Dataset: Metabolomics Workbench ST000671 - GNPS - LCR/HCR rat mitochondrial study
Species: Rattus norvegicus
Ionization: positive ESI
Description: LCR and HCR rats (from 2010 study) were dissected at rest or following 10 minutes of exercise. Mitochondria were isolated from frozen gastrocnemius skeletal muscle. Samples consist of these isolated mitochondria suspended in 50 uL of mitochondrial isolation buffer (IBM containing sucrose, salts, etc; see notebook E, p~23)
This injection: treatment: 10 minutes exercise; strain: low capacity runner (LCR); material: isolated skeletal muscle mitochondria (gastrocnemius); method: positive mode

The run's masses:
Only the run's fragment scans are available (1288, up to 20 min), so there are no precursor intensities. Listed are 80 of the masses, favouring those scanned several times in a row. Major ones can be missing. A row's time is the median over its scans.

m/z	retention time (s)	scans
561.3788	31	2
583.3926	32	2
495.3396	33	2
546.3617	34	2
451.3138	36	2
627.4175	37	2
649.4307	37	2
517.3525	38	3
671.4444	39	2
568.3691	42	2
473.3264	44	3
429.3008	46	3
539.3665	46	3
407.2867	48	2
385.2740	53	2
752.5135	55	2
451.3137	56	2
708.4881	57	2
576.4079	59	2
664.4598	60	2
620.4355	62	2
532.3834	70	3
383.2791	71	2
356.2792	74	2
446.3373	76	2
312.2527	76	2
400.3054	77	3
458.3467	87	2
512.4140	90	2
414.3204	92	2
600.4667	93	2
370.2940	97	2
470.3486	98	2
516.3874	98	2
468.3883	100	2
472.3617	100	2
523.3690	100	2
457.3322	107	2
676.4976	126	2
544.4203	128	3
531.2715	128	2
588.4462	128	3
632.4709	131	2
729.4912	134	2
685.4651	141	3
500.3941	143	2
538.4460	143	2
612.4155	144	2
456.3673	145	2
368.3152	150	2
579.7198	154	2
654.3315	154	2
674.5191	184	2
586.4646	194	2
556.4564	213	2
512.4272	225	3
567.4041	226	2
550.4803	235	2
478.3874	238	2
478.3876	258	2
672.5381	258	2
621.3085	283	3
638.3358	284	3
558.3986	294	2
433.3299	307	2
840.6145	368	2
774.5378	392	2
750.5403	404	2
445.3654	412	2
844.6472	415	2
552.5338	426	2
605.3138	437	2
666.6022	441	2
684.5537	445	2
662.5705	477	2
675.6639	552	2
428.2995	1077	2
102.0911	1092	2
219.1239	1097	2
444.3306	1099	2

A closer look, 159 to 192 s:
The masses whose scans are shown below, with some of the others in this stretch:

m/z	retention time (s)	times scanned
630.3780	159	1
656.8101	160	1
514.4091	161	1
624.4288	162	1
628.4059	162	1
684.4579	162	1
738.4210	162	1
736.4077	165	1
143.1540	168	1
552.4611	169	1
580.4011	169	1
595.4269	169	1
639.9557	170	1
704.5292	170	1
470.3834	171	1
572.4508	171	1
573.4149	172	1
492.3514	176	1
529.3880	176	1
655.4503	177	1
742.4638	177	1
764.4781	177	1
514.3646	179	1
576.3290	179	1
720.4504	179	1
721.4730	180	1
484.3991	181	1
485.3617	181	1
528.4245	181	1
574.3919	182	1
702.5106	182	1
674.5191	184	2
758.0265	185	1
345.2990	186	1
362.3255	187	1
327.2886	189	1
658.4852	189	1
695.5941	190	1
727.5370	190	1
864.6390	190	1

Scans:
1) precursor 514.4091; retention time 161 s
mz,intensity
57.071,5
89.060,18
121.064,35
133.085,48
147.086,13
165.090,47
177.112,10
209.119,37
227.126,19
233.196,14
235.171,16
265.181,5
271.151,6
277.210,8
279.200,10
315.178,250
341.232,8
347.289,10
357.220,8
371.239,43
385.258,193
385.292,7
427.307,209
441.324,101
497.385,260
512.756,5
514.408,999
C29H56NO6+; most likely C29H52O6 as [M+NH4]+. No structure assigned.
Peaks:
121.064: C8H9O+
209.119: C15H15N+•
315.178: C16H27O6+
385.258: C21H37O6+
427.307: C24H43O6+ (C5H13N lost)
441.324: C25H45O6+ (C4H11N lost)
497.385: C29H53O6+ (NH3 lost)
514.408: C29H56NO6+ precursor

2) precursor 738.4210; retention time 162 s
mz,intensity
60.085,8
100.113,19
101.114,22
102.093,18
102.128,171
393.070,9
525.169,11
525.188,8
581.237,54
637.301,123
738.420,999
Low-mass fragments fit 102.128 C6H16N+, 100.113 C6H14N+. Formula candidates: C42H60NO10+ 0.19.

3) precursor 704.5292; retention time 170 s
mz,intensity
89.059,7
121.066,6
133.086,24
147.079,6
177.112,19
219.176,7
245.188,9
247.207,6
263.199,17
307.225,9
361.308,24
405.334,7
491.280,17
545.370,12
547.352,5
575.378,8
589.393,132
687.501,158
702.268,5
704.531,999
C38H74NO10+; most likely C38H70O10 as [M+NH4]+. No structure assigned.
Peaks:
219.176: C15H23O+
307.225: C19H31O3+
361.308: C24H41O2+
545.370: C29H53O9+
575.378: C30H55O10+
589.393: C31H57O10+
687.501: C38H71O10+ (NH3 lost)
704.531: C38H74NO10+ precursor

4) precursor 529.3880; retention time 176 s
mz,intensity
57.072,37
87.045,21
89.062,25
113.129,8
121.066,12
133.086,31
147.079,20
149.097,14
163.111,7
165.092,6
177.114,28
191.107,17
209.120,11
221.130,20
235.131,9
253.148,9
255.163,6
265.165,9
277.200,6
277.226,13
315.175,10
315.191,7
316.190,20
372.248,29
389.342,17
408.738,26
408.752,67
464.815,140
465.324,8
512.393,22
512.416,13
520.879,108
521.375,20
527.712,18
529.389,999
Low-mass fragments fit 149.097 C10H13O+, 87.045 C4H7O2+.

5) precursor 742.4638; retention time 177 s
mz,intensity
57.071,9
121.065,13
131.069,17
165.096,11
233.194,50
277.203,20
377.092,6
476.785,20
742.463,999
Ion formula probably C39H69NO10P+. A better scan would help confirm this.

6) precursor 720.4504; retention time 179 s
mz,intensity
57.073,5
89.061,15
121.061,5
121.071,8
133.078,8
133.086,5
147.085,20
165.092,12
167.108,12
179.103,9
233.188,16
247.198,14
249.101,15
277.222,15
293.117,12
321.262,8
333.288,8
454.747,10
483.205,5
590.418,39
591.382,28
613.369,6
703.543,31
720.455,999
Low-mass fragments fit 167.108 C10H15O2+, 165.092 C10H13O2+, 133.086 C6H13O3+.

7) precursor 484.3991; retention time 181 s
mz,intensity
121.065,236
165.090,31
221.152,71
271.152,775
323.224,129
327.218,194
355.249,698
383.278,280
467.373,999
Composition C28H54NO5+; not identified further.
Peaks:
121.065: C8H9O+
327.218: C18H31O5+
355.249: C20H35O5+
383.278: C22H39O5+
467.373: C28H51O5+ (NH3 lost)

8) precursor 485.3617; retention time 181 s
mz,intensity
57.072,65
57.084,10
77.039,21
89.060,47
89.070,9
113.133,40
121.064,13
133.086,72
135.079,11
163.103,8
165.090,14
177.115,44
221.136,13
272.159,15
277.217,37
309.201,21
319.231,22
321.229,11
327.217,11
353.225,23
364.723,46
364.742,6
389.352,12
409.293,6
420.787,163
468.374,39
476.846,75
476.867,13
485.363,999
Low-mass fragments fit 113.133 C8H17+, 89.060 C4H9O2+, 77.039 C6H5+. Often a marker: 89.060 (polyethylene glycol unit); isomers are possible.

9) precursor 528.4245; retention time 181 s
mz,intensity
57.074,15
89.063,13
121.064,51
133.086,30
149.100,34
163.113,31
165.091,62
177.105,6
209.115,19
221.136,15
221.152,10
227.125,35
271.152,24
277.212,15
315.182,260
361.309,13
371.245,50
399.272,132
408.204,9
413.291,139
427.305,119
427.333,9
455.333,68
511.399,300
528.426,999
C30H58NO6+; most likely C30H54O6 as [M+NH4]+. No structure assigned. A better scan would help confirm this.
Peaks:
121.064: C8H9O+
165.091: C10H13O2+
315.182: C16H27O6+
371.245: C20H35O6+
399.272: C22H39O6+
413.291: C23H41O6+
427.305: C24H43O6+
511.399: C30H55O6+ (NH3 lost)
528.426: C30H58NO6+ precursor

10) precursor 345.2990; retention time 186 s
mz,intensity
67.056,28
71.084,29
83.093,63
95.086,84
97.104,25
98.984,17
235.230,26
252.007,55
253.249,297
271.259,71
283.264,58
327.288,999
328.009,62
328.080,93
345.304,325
Tentatively the lipid MG 17:0 (C20H40O4, [M+H]+). A better scan would help confirm this.
Peaks:
95.086: C7H11+
283.264: C18H35O2+ (C2H6O2 lost)
327.288: C20H39O3+ (H2O lost)
345.304: C20H41O4+ precursor

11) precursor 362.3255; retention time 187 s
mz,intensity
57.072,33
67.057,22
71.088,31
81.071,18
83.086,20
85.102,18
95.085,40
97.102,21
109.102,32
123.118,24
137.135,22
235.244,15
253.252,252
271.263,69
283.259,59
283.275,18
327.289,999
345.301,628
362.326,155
Comes out with scan 10, and together they fit one molecule, C20H40O4, as [M+H]+ there and [M+NH4]+ here. Likely the lipid MG 17:0 (C20H40O4, [M+NH4]+).
Peaks:
95.085: C7H11+
253.252: C17H33O+
271.263: C17H35O2+ (C3H9NO2 lost)
327.289: C20H39O3+ (H2O + NH3 lost)
345.301: C20H41O4+ (NH3 lost)
362.326: C20H44NO4+ precursor

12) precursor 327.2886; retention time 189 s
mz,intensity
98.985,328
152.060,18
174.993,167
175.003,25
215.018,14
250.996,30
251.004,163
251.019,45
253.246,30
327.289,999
Ion formula probably C20H39O3+. Another ion of the same compound would help confirm this.

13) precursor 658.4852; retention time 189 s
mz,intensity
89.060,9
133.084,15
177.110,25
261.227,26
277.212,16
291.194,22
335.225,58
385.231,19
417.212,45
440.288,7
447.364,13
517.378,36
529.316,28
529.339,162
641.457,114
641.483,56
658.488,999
Ion formula probably C36H68NO9+. A better scan would help confirm this.
Peaks:
291.194: C18H27O3+
335.225: C23H29NO+•
417.212: C20H33O9+
440.288: C20H42NO9+
529.339: C28H49O9+
641.483: C36H67NO8+•
658.488: C36H68NO9+ precursor

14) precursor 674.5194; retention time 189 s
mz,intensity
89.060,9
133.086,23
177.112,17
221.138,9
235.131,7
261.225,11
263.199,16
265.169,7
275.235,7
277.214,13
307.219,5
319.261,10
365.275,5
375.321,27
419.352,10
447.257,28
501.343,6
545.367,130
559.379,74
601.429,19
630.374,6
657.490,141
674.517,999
C37H72NO9+; most likely C37H68O9 as [M+NH4]+. No structure assigned.
Peaks:
235.131: C14H19O3+
319.261: C21H35O2+
447.257: C22H39O9+
501.343: C27H49O8+
545.367: C29H53O9+
601.429: C33H61O9+ (C4H11N lost)
657.490: C37H69O9+ (NH3 lost)
674.517: C37H72NO9+ precursor

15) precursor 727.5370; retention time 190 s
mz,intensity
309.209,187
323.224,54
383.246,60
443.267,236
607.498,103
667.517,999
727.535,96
Mass differences fit C2H4O2 to 667.517. Formula candidates: C40H76N2O7P+ 0.28.

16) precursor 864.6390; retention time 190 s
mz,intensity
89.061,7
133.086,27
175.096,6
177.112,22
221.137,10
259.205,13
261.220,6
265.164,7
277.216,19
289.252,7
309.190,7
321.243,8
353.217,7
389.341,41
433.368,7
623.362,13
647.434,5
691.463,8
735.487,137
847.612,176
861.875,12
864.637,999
C46H90NO13+; most likely C46H86O13 as [M+NH4]+. No structure assigned.
Candidates for C46H86O13 [M+NH4]+, with the chance of each:
0.19 CC(C)(C)CC(C)(C)c1ccc(OCCOCCOCCOCCOCCOCCOCCOCCOCCOCCOCCOCCO)c(C(C)(C)CC(C)(C)C)c1 (in silico)
0.81 none of these
Peaks:
259.205: C18H27O+
277.216: C18H29O2+
309.190: C14H29O7+
321.243: C20H33O3+
389.341: C26H45O2+
623.362: C30H55O13+
691.463: C36H67O12+
735.487: C38H71O13+
847.612: C46H87O13+ (NH3 lost)
864.637: C46H90NO13+ precursor

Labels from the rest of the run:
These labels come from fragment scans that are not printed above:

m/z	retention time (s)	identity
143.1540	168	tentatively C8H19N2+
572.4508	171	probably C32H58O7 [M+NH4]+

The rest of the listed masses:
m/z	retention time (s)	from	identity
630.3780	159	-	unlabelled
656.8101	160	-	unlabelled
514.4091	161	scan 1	probably C29H52O6 [M+NH4]+
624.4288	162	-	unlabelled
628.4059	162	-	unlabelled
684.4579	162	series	probably a PEG-type polymer or detergent, one of a series 44.026 Da apart in neutral mass
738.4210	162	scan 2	unlabelled
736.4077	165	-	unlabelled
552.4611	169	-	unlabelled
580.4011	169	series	probably a PEG-type polymer or detergent, one of a series 44.026 Da apart in neutral mass
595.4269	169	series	probably a PEG-type polymer or detergent, one of a series 44.026 Da apart in neutral mass
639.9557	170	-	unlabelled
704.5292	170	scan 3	probably C38H70O10 [M+NH4]+
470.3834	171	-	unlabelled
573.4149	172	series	probably a PEG-type polymer or detergent, one of a series 44.026 Da apart in neutral mass
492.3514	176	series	probably a PEG-type polymer or detergent, one of a series 44.026 Da apart in neutral mass
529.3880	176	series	probably a PEG-type polymer or detergent, one of a series 44.026 Da apart in neutral mass
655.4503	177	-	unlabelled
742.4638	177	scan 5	tentatively C39H69NO10P+
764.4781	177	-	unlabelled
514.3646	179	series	probably a PEG-type polymer or detergent, one of a series 44.026 Da apart in neutral mass
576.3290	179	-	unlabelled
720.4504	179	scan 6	unlabelled
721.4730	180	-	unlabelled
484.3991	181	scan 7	C28H54NO5+
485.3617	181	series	probably a PEG-type polymer or detergent, one of a series 44.026 Da apart in neutral mass
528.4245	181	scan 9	probably C30H54O6 [M+NH4]+
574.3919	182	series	probably a PEG-type polymer or detergent, one of a series 44.026 Da apart in neutral mass
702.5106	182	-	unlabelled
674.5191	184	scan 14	probably C37H68O9 [M+NH4]+
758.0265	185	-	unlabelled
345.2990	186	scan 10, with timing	probably [M+H]+ of the molecule that gives 362.3255 (likely MG 17:0)
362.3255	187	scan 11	likely MG 17:0, C20H40O4 [M+NH4]+
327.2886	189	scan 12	tentatively C20H39O3+
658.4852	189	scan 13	tentatively C36H68NO9+
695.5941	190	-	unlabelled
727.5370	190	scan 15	unlabelled
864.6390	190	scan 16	probably C46H86O13 [M+NH4]+

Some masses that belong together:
- At 187 s, 2 masses probably come from one molecule, likely MG 17:0 (C20H40O4): 362.3255 [M+NH4]+ and 345.2990 [M+H]+.